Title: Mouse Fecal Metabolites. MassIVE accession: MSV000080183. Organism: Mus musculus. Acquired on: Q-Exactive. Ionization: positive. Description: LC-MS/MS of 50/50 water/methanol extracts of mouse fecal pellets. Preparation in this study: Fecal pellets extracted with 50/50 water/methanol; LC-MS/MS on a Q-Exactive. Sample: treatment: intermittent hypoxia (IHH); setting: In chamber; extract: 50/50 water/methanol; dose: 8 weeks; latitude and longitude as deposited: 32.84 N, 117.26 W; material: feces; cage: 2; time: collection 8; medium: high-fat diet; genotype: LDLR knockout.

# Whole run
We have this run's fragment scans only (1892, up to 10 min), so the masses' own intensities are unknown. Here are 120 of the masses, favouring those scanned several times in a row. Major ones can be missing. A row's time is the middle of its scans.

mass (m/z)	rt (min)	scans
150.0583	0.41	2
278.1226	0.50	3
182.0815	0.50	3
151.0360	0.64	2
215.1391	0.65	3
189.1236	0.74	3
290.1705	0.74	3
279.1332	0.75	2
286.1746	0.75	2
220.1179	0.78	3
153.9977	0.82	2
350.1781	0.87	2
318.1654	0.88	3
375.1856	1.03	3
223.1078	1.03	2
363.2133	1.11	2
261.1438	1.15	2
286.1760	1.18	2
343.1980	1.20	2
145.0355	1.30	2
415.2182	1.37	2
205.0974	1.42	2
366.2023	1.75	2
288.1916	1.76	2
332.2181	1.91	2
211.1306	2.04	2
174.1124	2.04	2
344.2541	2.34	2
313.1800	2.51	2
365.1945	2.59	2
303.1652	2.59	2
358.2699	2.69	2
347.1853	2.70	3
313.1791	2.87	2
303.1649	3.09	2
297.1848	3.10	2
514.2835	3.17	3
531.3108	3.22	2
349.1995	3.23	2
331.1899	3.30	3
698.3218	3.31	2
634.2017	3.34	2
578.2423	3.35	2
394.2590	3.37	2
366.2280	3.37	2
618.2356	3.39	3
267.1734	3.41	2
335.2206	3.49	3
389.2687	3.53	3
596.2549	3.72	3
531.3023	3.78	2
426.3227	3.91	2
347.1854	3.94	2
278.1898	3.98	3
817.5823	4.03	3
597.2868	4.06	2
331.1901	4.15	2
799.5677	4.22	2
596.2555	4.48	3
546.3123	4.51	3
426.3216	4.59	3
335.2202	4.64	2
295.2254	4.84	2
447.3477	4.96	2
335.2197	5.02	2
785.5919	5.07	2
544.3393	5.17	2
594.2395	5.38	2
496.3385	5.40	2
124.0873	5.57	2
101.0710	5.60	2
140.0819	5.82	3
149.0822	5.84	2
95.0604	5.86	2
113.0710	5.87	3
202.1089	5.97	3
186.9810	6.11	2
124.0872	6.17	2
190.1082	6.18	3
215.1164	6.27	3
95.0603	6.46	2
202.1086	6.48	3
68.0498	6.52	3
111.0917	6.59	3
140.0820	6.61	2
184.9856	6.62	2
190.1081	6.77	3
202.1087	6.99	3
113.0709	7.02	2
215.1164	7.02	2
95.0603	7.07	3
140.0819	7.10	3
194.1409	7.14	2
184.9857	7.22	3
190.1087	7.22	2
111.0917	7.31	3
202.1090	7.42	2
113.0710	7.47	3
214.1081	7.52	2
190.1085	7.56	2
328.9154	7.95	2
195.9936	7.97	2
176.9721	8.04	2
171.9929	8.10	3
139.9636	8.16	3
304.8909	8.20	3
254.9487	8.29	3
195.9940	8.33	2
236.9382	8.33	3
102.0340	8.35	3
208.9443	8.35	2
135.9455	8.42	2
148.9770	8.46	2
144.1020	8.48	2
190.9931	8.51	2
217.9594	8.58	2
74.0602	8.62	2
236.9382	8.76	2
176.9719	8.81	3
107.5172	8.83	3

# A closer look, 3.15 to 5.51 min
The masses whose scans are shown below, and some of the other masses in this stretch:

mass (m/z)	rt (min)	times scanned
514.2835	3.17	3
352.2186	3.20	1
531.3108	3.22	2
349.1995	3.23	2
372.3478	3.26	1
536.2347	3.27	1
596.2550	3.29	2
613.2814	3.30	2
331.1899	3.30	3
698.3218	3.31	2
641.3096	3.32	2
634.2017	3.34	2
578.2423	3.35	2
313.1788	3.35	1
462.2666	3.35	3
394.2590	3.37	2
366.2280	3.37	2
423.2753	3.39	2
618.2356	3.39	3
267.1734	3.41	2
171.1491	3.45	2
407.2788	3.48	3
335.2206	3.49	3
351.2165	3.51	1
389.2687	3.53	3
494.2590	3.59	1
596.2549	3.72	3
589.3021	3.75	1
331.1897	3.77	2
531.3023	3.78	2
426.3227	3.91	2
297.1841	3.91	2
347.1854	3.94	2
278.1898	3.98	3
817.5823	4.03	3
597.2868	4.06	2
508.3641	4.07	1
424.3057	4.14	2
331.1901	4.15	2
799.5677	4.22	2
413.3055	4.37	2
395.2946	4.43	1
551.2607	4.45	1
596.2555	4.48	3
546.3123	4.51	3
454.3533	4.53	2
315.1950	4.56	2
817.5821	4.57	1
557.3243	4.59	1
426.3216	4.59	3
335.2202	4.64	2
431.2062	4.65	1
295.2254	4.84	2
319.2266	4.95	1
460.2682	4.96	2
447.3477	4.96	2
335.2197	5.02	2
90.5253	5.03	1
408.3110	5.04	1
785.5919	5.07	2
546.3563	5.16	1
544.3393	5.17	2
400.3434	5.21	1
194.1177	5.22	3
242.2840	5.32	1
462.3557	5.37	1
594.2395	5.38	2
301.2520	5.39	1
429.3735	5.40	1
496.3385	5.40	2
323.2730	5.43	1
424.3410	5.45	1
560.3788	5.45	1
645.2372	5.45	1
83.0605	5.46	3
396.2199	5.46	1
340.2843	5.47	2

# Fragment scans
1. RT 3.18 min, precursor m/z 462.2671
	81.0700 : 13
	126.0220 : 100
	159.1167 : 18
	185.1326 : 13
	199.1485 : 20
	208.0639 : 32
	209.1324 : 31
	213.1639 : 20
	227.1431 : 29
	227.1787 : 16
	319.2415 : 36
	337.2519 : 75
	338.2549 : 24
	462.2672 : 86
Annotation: Ion formula probably C26H40NO4S+.
Peak formulas, by exact mass: 81.0700 = C6H9+; 126.0220 = C2H8NO3S+; 159.1167 = C12H15+; 185.1326 = C14H17+; 199.1485 = C15H19+; 208.0639 = C7H14NO4S+; 209.1324 = C16H17+; 213.1639 = C16H21+; 227.1431 = C16H19O+; 227.1787 = C17H23+; 319.2415 = C24H31+; 337.2519 = C24H33O+; 462.2672 = C26H40NO4S+ precursor

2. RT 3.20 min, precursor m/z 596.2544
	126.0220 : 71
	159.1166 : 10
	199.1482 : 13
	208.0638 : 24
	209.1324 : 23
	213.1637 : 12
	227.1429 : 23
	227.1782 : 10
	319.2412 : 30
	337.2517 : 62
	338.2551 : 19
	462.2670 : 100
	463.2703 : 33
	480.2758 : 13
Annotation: [M+H]+ of C26H45NO10S2; a weak lead is 3-Sulfocholyltaurine, CC(CCC(=O)NCCS(=O)(=O)O)C1CCC2C3C(O)CC4CC(OS(=O)(=O)O)CCC4(C)C3CC(O)C12C or something close to it.
Possible structures for C26H45NO10S2 [M+H]+ (probability): 3-Sulfocholyltaurine, CC(CCC(=O)NCCS(=O)(=O)O)C1CCC2C3C(O)CC4CC(OS(=O)(=O)O)CCC4(C)C3CC(O)C12C: 40%; CC(CCC(=O)NCCS(=O)(=O)O)C1CCC2C3C(OS(=O)(=O)O)CC4CC(O)CCC4(C)C3CC(O)C12C: 13%; CC(CCC(=O)NCCS(=O)(=O)O)C1CCC2C3C(OS(=O)(=O)O)C(O)C4CC(O)CCC4(C)C3CCC12C: 6%; other: 41%
Peak formulas, by exact mass: 126.0220 = C2H8NO3S+; 159.1166 = C12H15+; 199.1482 = C15H19+; 208.0638 = C7H14NO4S+; 209.1324 = C16H17+; 213.1637 = C16H21+; 227.1429 = C16H19O+; 227.1782 = C17H23+; 319.2412 = C24H31+; 337.2517 = C24H33O+; 462.2670 = C22H40NO9+

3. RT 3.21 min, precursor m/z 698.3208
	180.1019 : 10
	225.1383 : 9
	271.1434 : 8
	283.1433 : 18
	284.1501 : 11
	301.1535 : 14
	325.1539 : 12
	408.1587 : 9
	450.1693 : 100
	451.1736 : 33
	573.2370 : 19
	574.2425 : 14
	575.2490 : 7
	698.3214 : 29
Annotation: Likely formula C35H47N5O8S ([M+H]+, ion C35H48N5O8S+).
Peak formulas, by exact mass: 180.1019 = C10H14NO2+; 573.2370 = C28H37N4O7S+; 574.2425 = C33H36NO8+; 698.3214 = C35H48N5O8S+ precursor

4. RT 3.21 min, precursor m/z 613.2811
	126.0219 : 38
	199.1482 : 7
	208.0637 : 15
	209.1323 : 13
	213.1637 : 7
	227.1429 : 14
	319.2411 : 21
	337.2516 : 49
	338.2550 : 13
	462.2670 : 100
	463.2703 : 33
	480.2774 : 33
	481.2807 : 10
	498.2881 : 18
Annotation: [M+NH4]+ of C26H45NO10S2; a weak lead is 3-Sulfocholyltaurine, CC(CCC(=O)NCCS(=O)(=O)O)C1CCC2C3C(O)CC4CC(OS(=O)(=O)O)CCC4(C)C3CC(O)C12C or something close to it.
Possible structures for C26H45NO10S2 [M+NH4]+ (probability): 3-Sulfocholyltaurine, CC(CCC(=O)NCCS(=O)(=O)O)C1CCC2C3C(O)CC4CC(OS(=O)(=O)O)CCC4(C)C3CC(O)C12C: 28%; CC(CCC(=O)NCCS(=O)(=O)O)C1CCC2C3C(OS(=O)(=O)O)CC4CC(O)CCC4(C)C3CC(O)C12C: 14%; CC(CCC(=O)NCCS(=O)(=O)O)C1CCC2C3C(O)CC4CC(O)CCC4(C)C3CC(OS(=O)(=O)O)C12C (in silico): 3%; other: 55%
Peak formulas, by exact mass: 126.0219 = C2H8NO3S+; 199.1482 = C15H19+; 208.0637 = C7H14NO4S+; 213.1637 = C16H21+; 227.1429 = C16H19O+; 462.2670 = C22H40NO9+; 480.2774 = C22H42NO10+

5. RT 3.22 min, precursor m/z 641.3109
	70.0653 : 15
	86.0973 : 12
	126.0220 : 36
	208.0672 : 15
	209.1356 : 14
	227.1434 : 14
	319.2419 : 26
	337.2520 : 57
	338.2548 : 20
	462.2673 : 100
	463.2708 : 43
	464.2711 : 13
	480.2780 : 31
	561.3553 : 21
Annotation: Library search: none. Formula: undetermined. Mass differences fit SO3 to 561.3553. Fragments with one fitting formula: 86.0973 C5H12N+, 70.0653 C4H8N+. Often a marker: 70.0653 (proline immonium); isomers are possible.

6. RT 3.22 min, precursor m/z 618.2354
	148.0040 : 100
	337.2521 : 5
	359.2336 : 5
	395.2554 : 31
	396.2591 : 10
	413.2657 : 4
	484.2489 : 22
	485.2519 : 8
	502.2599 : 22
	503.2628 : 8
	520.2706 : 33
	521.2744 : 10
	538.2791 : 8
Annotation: [M+Na]+ of C26H45NO10S2; a weak lead is 3-Sulfocholyltaurine, CC(CCC(=O)NCCS(=O)(=O)O)C1CCC2C3C(O)CC4CC(OS(=O)(=O)O)CCC4(C)C3CC(O)C12C or something close to it.
Possible structures for C26H45NO10S2 [M+Na]+ (probability): 3-Sulfocholyltaurine, CC(CCC(=O)NCCS(=O)(=O)O)C1CCC2C3C(O)CC4CC(OS(=O)(=O)O)CCC4(C)C3CC(O)C12C: 14%; CC(CCC(=O)NCCS(=O)(=O)O)C1CCC2C3C(OS(=O)(=O)O)CC4CC(O)CCC4(C)C3CC(O)C12C: 9%; CC(CCC(=O)NCCS(=O)(=O)O)C1CCC2C3C(OS(=O)(=O)O)C(O)C4CC(O)CCC4(C)C3CCC12C: 7%; other: 70%
Peak formulas, by exact mass: 413.2657 = C24H38NaO4+; 520.2706 = C26H43NNaO6S+ loss of H2O4S; 538.2791 = C26H45NNaO7S+ loss of SO3

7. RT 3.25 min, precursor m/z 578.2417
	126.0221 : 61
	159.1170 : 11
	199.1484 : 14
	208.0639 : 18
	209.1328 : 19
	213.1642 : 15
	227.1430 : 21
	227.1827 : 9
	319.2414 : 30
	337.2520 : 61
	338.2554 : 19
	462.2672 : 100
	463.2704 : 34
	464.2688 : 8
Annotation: Appears at about the same time as scan 2, and the two masses fit one molecule, C26H45NO10S2, as [M+H]+ there and [M+H-H2O]+ here. [M+H-H2O]+ of C26H45NO10S2; a weak lead is 3-Sulfocholyltaurine, CC(CCC(=O)NCCS(=O)(=O)O)C1CCC2C3C(O)CC4CC(OS(=O)(=O)O)CCC4(C)C3CC(O)C12C or something close to it. Class: Steroids and steroid derivatives.
Possible structures (probability): 3-Sulfocholyltaurine, CC(CCC(=O)NCCS(=O)(=O)O)C1CCC2C3C(O)CC4CC(OS(=O)(=O)O)CCC4(C)C3CC(O)C12C as [M+H-H2O]+: 20%; CC(CCC(=O)NCCS(=O)(=O)O)C1CCC2C3C(OS(=O)(=O)O)CC4CC(O)CCC4(C)C3CC(O)C12C as [M+H-H2O]+: 7%; CC(CCC(=O)NCCS(=O)(=O)O)C1CCC2C3C(O)C=C4CC(OS(=O)(=O)O)CCC4(C)C3CCC12C as [M+H]+: 6%; other: 67%
Peak formulas, by exact mass: 126.0221 = C2H8NO3S+; 159.1170 = C12H15+; 199.1484 = C15H19+; 208.0639 = C7H14NO4S+; 209.1328 = C16H17+; 213.1642 = C16H21+; 227.1430 = C16H19O+; 227.1827 = C14H27S+; 319.2414 = C24H31+; 337.2520 = C24H33O+; 462.2672 = C22H40NO9+

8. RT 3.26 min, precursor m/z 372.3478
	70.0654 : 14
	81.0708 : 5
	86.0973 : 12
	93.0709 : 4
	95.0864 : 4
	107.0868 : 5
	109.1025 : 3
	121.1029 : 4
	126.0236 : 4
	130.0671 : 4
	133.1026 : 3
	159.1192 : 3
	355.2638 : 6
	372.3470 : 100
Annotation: Ion formula probably C22H46NO3+. A better scan would help confirm this.
Peak formulas, by exact mass: 70.0654 = C4H8N+; 81.0708 = C6H9+; 86.0973 = C5H12N+; 93.0709 = C7H9+; 95.0864 = C7H11+; 372.3470 = C22H46NO3+ precursor

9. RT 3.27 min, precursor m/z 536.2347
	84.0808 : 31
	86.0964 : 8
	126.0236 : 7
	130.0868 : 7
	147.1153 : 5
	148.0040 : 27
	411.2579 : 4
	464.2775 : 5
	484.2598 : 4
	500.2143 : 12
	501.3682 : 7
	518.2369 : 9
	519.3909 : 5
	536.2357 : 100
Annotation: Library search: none. Formula: undetermined. Mass differences fit 2 H2O to 500.2143. Fragments with one fitting formula: 86.0964 C5H12N+, 84.0808 C5H10N+. Often a marker: 86.0964 (leucine or isoleucine immonium), 84.0808 (lysine or pipecolate immonium); isomers are possible.

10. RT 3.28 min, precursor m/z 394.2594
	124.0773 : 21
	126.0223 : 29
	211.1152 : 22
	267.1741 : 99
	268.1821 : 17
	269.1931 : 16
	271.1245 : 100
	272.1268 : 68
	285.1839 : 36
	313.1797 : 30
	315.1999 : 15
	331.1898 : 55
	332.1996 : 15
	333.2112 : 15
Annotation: Likely formula C22H32O5 ([M+NH4]+, ion C22H36NO5+).
Peak formulas, by exact mass: 267.1741 = C19H23O+; 268.1821 = C19H24O+•; 285.1839 = C19H25O2+; 313.1797 = C20H25O3+; 331.1898 = C20H27O4+; 332.1996 = C20H28O4+•

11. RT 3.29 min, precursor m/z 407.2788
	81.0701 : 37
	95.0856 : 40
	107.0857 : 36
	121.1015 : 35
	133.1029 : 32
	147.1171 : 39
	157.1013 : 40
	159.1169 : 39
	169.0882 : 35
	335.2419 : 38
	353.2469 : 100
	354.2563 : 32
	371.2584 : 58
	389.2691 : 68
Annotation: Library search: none. Formula: undetermined. Mass differences fit H2O to 389.2691, 2 H2O to 371.2584, 3 H2O to 353.2469. Fragments with one fitting formula: 159.1169 C12H15+, 157.1013 C12H13+, 147.1171 C11H15+, 121.1015 C9H13+, 107.0857 C8H11+, 95.0856 C7H11+, 81.0701 C6H9+.

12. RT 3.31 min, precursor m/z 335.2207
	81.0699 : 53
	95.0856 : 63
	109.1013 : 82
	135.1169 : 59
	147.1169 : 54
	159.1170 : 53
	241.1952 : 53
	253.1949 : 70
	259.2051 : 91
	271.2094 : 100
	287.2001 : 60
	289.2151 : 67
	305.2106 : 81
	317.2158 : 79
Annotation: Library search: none. Formula: undetermined. Mass differences fit CH2O to 305.2106, CH2O2 to 289.2151. Fragments with one fitting formula: 159.1170 C12H15+, 147.1169 C11H15+, 135.1169 C10H15+, 109.1013 C8H13+, 95.0856 C7H11+, 81.0699 C6H9+.

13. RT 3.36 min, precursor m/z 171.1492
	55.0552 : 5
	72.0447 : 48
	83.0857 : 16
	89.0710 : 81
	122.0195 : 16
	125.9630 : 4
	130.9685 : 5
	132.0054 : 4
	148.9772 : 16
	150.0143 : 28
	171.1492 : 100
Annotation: [M+H]+ of C9H18N2O; best candidate, uncertain: 3-Cyclohexyl-1,1-dimethylurea, CN(C)C(=O)NC1CCCCC1. Class: Organic carbonic acids and derivatives.
Possible structures for C9H18N2O [M+H]+ (probability): 3-Cyclohexyl-1,1-dimethylurea, CN(C)C(=O)NC1CCCCC1: 63%; other: 37%
Peak formulas, by exact mass: 55.0552 = C4H7+; 72.0447 = C3H6NO+ loss of C6H13N; 83.0857 = C6H11+ loss of C3H8N2O; 89.0710 = C3H9N2O+ loss of C6H10; 171.1492 = C9H19N2O+ precursor

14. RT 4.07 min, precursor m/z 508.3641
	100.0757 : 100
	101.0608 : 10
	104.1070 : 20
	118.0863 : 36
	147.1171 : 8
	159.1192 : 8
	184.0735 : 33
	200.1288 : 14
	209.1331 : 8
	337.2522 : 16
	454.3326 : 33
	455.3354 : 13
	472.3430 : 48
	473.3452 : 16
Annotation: Ion C29H50NO6+; neutral C29H49NO6, RDBE 6; structure open.
Peak formulas, by exact mass: 100.0757 = C5H10NO+; 101.0608 = C5H9O2+; 104.1070 = C5H14NO+; 118.0863 = C5H12NO2+; 147.1171 = C11H15+; 200.1288 = C10H18NO3+; 209.1331 = C16H17+; 454.3326 = C29H44NO3+ loss of 3 H2O; 472.3430 = C29H46NO4+ loss of 2 H2O

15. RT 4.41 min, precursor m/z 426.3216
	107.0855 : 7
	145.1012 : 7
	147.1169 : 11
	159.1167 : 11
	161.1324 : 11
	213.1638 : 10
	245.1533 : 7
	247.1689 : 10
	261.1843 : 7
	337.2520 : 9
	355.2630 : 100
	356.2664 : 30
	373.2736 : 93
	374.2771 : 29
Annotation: [M+NH4]+ of cholic acid (C24H40O5); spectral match. CC(CCC(=O)O)C1CCC2C3C(O)CC4CC(O)CCC4(C)C3CC(O)C12C.
Peak formulas, by exact mass: 107.0855 = C8H11+; 145.1012 = C11H13+; 147.1169 = C11H15+; 159.1167 = C12H15+; 161.1324 = C12H17+; 213.1638 = C16H21+; 337.2520 = C24H33O+; 355.2630 = C24H35O2+; 373.2736 = C24H37O3+ loss of 2 H2O + NH3

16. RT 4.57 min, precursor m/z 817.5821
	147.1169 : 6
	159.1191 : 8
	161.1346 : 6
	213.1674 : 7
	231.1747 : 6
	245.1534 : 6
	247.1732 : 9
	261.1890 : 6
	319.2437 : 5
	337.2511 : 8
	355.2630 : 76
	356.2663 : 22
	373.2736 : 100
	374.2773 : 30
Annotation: Comes out with scan 15, and the two masses fit one molecule, C24H40O5, as [M+NH4]+ there and [2M+H]+ here. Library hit: cholic acid; C24H40O5; [2M+H]+; OC1CC2C(C(O)CC3CC(O)CCC32C)C2CCC(C(C)CCC(=O)O)C12C. Ambiguous: 6a,12a-Dihydroxylithocholic acid (CC(CCC(=O)O)C1CCC2C3CC(O)C4CC(O)CCC4(C)C3CC(O)C12C) fits too.
Peak formulas, by exact mass: 147.1169 = C11H15+; 245.1534 = C16H21O2+; 319.2437 = C24H31+; 337.2511 = C24H33O+; 355.2630 = C24H35O2+; 373.2736 = C24H37O3+

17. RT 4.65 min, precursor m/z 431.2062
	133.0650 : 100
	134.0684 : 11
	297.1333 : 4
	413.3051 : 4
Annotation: Likely formula C24H30O7 ([M+H]+, ion C24H31O7+). Class: Benzene and substituted derivatives.
Peak formulas, by exact mass: 133.0650 = C9H9O+; 297.1333 = C15H21O6+

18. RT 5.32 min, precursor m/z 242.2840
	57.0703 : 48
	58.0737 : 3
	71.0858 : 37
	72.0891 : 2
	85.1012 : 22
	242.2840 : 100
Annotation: Ion formula C16H36N+; adduct and structure open.
Peak formulas, by exact mass: 57.0703 = C4H9+; 71.0858 = C5H11+; 85.1012 = C6H13+; 242.2840 = C16H36N+ precursor

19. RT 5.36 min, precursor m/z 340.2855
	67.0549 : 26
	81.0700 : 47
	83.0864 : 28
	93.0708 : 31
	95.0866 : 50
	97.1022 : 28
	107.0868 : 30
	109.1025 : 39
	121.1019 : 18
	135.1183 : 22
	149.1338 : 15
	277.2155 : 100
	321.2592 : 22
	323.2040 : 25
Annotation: Ion formula C20H38NO3+; adduct and structure open.
Peak formulas, by exact mass: 67.0549 = C5H7+; 81.0700 = C6H9+; 83.0864 = C6H11+; 93.0708 = C7H9+; 95.0866 = C7H11+; 97.1022 = C7H13+; 121.1019 = C9H13+; 149.1338 = C11H17+; 277.2155 = C18H29O2+

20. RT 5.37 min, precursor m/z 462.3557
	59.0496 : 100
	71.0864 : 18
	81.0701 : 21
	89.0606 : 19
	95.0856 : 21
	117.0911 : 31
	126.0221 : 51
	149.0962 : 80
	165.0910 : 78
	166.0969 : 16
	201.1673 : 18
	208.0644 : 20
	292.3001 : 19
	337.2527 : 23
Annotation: Ion formula probably C28H48NO4+. A better scan would help confirm this.
Peak formulas, by exact mass: 59.0496 = C3H7O+; 71.0864 = C5H11+; 81.0701 = C6H9+; 95.0856 = C7H11+; 117.0911 = C6H13O2+; 149.0962 = C10H13O+; 165.0910 = C10H13O2+; 292.3001 = C20H38N+

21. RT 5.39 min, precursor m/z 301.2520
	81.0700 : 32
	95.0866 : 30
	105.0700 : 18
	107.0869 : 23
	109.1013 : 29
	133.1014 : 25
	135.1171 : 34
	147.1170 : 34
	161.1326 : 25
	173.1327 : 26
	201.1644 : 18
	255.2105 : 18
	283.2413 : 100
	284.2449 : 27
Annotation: Level 3: related to the [M+H-H2O]+ ion of 22R-hydroxycholesterol (LMST01010086), CC(C)CCC(O)C(C)C1CCC2C3CC=C4CC(O)CCC4(C)C3CCC12C, with -C6H12 (-84.0939 Da). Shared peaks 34, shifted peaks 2. Ion formula C21H33O+. Treat the relationship as a lead only.
Peak formulas, by exact mass: 81.0700 = C6H9+; 95.0866 = C7H11+; 105.0700 = C8H9+; 109.1013 = C8H13+; 133.1014 = C10H13+; 135.1171 = C10H15+; 147.1170 = C11H15+; 161.1326 = C12H17+; 173.1327 = C13H17+; 201.1644 = C15H21+; 255.2105 = C19H27+ loss of C2H6O; 283.2413 = C21H31+ loss of H2O

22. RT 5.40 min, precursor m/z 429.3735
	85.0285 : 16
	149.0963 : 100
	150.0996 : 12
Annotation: Likely formula C29H48O2 ([M+H]+, ion C29H49O2+).
Possible structures for C29H48O2 [M+H]+ (probability): CC(=CCCC(C)CCCC1(C)CCc2c(C)c(O)c(C)c(C)c2O1)CCCC(C)C: 10%; Cc1cc(C)c2c(c1C)OC(C)(CCCC(C)CCCC(C)CCCC1(C)CO1)CC2 (in silico): 3%; other: 87%
Peak formulas, by exact mass: 85.0285 = C4H5O2+; 149.0963 = C10H13O+

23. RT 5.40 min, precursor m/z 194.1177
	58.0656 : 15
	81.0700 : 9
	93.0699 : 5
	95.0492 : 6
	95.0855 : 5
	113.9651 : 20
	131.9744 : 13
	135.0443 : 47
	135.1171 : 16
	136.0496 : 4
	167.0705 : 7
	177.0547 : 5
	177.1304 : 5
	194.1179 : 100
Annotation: Ion formula C11H16NO2+; adduct and structure open.
Peak formulas, by exact mass: 58.0656 = C3H8N+; 81.0700 = C6H9+; 93.0699 = C7H9+; 95.0492 = C6H7O+ loss of C5H9NO; 95.0855 = C7H11+ loss of C4H5NO2; 135.0443 = C8H7O2+ loss of C3H9N; 135.1171 = C10H15+ loss of CHNO2; 194.1179 = C11H16NO2+ precursor

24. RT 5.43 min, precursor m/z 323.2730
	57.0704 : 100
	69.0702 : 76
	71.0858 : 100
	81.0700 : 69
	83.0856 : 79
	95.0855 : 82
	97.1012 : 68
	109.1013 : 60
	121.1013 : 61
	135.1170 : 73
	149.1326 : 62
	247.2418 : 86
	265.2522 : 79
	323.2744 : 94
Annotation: Ion formula C24H35+; adduct and structure open. A better scan would help confirm this.
Peak formulas, by exact mass: 57.0704 = C4H9+; 69.0702 = C5H9+; 71.0858 = C5H11+; 81.0700 = C6H9+; 83.0856 = C6H11+; 95.0855 = C7H11+; 97.1012 = C7H13+; 109.1013 = C8H13+; 121.1013 = C9H13+; 135.1170 = C10H15+; 149.1326 = C11H17+; 247.2418 = C18H31+ loss of C6H4; 323.2744 = C24H35+ precursor

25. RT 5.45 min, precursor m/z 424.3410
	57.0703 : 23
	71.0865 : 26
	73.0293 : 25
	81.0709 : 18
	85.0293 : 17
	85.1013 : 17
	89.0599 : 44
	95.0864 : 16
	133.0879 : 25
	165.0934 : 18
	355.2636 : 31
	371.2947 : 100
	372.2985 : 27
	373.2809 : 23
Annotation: Ion formula C25H46NO4+; adduct and structure open.
Peak formulas, by exact mass: 57.0703 = C4H9+; 71.0865 = C5H11+; 73.0293 = C3H5O2+; 81.0709 = C6H9+; 85.0293 = C4H5O2+; 85.1013 = C6H13+; 95.0864 = C7H11+; 371.2947 = C25H39O2+ loss of 2 H2O + NH3

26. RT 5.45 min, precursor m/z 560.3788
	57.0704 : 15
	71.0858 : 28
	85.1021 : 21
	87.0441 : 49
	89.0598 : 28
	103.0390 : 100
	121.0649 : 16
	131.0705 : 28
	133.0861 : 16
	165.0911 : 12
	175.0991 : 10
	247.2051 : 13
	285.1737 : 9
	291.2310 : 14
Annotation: [M+NH4]+ of C29H50O9; a weak lead is CCCCCCCCCc1ccc(OCCOCCOCCOCCOCCOCCOCC(=O)O)cc1 or something close to it.
Possible structures for C29H50O9 [M+NH4]+ (probability): CCCCCCCCCc1ccc(OCCOCCOCCOCCOCCOCCOCC(=O)O)cc1: 36%; CCC(C)CCC(CC)c1ccc(OCCOCCOCCOCCOCCOCCOCC(=O)O)cc1: 8%; other: 56%
Peak formulas, by exact mass: 57.0704 = C4H9+; 71.0858 = C5H11+; 85.1021 = C6H13+; 87.0441 = C4H7O2+; 89.0598 = C4H9O2+; 103.0390 = C4H7O3+; 121.0649 = C8H9O+; 131.0705 = C6H11O3+; 133.0861 = C6H13O3+; 165.0911 = C10H13O2+; 247.2051 = C17H27O+; 291.2310 = C19H31O2+

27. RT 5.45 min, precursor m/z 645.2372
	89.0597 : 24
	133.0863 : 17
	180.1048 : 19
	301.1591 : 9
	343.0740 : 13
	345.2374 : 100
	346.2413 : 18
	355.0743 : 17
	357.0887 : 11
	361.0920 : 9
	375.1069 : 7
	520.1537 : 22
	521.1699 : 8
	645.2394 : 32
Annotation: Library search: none. Formula: undetermined. Fragments with one fitting formula: 89.0597 C4H9O2+. Often a marker: 89.0597 (polyethylene glycol unit); isomers are possible.

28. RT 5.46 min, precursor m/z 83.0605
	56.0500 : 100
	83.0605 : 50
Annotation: Likely formula C4H6N2 ([M+H]+, ion C4H7N2+).
Possible structures for C4H6N2 [M+H]+ (probability): Fomepizole, Cc1cn[nH]c1: 15%; 4-methylimidazole, Cc1cnc[nH]1: 8%; 1-Methylimidazole, Cn1ccnc1: 8%; 2-Methylimidazole, Cc1ncc[nH]1: 4%; other: 65%
Peak formulas, by exact mass: 56.0500 = C3H6N+ loss of HCN; 83.0605 = C4H7N2+ precursor

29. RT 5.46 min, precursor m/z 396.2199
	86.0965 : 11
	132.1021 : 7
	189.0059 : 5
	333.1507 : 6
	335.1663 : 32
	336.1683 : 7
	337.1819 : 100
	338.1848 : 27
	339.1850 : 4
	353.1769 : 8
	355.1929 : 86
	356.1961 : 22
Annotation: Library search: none. Ranked ion formulas (unconfirmed): C21H34NO4S+, score 0.74. Top candidate: [M+H]+ of C21H33NO4S. If C21H34NO4S+: fragments: 355.1929 C19H31O4S+, 353.1769 C19H29O4S+, 337.1819 C19H29O3S+, 335.1663 C19H27O3S+, 333.1507 C19H25O3S+, 132.1021 C6H14NO2+, 86.0965 C5H12N+.

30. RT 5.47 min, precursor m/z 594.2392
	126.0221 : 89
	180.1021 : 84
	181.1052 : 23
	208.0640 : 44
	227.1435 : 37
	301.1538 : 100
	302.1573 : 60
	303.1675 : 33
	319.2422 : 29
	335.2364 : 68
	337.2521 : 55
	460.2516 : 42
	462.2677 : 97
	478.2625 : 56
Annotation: Ion formula probably C26H44NO10S2+.
Peak formulas, by exact mass: 126.0221 = C2H8NO3S+; 180.1021 = C10H14NO2+; 208.0640 = C7H14NO4S+; 227.1435 = C16H19O+; 302.1573 = C18H24NOS+; 319.2422 = C24H31+; 335.2364 = C24H31O+; 337.2521 = C24H33O+; 460.2516 = C22H38NO9+

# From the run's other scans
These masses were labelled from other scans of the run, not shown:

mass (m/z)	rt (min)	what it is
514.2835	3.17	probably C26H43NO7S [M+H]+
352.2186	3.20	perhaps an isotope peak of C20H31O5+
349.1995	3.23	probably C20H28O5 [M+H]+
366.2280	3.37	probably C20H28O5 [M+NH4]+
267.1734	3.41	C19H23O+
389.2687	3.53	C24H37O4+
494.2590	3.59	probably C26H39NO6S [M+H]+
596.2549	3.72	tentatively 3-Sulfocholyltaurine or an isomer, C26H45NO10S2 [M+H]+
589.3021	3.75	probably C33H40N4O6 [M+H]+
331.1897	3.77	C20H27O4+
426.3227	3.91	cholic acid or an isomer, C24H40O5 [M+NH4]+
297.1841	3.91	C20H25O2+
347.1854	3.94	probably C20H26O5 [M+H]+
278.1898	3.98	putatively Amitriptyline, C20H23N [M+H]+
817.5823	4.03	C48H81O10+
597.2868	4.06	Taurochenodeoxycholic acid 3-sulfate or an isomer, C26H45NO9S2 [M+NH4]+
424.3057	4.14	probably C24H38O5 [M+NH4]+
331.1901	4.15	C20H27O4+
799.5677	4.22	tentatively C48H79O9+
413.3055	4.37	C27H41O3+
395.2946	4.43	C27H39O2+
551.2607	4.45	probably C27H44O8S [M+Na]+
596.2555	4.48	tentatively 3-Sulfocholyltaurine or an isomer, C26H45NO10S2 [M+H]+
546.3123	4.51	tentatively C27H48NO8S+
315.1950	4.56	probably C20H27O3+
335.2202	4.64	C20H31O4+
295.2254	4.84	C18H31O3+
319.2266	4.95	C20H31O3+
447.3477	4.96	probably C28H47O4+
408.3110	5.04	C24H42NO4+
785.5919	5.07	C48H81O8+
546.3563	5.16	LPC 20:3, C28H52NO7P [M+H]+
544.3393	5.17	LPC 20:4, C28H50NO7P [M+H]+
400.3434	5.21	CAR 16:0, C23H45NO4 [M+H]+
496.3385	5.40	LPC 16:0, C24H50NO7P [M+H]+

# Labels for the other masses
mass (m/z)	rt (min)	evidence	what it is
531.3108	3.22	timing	probably [M+NH4]+ of the molecule that gives 514.2835 (C26H43NO7S)
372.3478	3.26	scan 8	tentatively C22H46NO3+
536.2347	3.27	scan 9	unassigned
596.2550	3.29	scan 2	tentatively 3-Sulfocholyltaurine or an isomer, C26H45NO10S2 [M+H]+
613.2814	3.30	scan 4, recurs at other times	tentatively 3-Sulfocholyltaurine or an isomer, C26H45NO10S2 [M+NH4]+ (perhaps background, or a peak's tail)
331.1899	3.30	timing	probably [M+H-H2O]+ of the molecule that gives 349.1995 (C20H28O5)
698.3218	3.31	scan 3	probably C35H47N5O8S [M+H]+
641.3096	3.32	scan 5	unassigned
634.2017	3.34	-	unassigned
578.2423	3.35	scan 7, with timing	probably [M+H-H2O]+ of the molecule that gives 596.2550 (tentatively 3-Sulfocholyltaurine or an isomer)
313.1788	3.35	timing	probably [M+H-2H2O]+ of the molecule that gives 366.2280 (C20H28O5)
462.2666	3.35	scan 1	tentatively C26H40NO4S+
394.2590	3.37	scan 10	probably C22H32O5 [M+NH4]+
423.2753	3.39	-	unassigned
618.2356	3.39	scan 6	tentatively 3-Sulfocholyltaurine or an isomer, C26H45NO10S2 [M+Na]+
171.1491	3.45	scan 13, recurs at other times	tentatively 3-Cyclohexyl-1,1-dimethylurea, C9H18N2O [M+H]+ (perhaps background, or a peak's tail)
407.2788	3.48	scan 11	unassigned
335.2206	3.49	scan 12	unassigned
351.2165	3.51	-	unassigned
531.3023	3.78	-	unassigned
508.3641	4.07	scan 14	C29H50NO6+
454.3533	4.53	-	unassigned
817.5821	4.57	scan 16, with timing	probably [2M+H]+ of the molecule that gives 426.3216 (putatively cholic acid)
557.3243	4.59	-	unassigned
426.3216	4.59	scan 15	putatively cholic acid, C24H40O5 [M+NH4]+
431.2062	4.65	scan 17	probably C24H30O7 [M+H]+
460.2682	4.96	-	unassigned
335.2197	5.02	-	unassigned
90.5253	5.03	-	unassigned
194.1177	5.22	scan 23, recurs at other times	C11H16NO2+ (perhaps background, or a peak's tail)
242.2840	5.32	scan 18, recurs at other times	C16H36N+ (perhaps background, or a peak's tail)
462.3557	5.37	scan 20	tentatively C28H48NO4+
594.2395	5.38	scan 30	tentatively C26H44NO10S2+
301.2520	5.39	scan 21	C21H33O+
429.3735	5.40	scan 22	probably C29H48O2 [M+H]+
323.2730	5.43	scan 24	probably C24H35+
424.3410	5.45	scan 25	C25H46NO4+
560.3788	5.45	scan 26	tentatively CCCCCCCCCc1ccc(OCCOCCOCCOCCOCCOCCOCC(=O)O)cc1 or an isomer, C29H50O9 [M+NH4]+, usually a lab contaminant
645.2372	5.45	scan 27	unassigned
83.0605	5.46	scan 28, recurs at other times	probably C4H6N2 [M+H]+ (perhaps background, or a peak's tail)
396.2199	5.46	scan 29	unassigned
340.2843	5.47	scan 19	C20H38NO3+

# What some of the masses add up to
- At 3.17 min, 2 masses probably come from one molecule, C26H43NO7S: 514.2835 [M+H]+ and 531.3108 [M+NH4]+.
- At 3.23 min, 2 masses probably come from one molecule, C20H28O5: 349.1995 [M+H]+ and 331.1899 [M+H-H2O]+.
- At 3.29 min, 2 masses probably come from one molecule, tentatively 3-Sulfocholyltaurine or an isomer (C26H45NO10S2): 596.2550 [M+H]+ and 578.2423 [M+H-H2O]+.
- At 3.37 min, 2 masses probably come from one molecule, C20H28O5: 366.2280 [M+NH4]+ and 313.1788 [M+H-2H2O]+.
- At 4.59 min, 2 masses probably come from one molecule, putatively cholic acid (C24H40O5): 426.3216 [M+NH4]+ and 817.5821 [2M+H]+.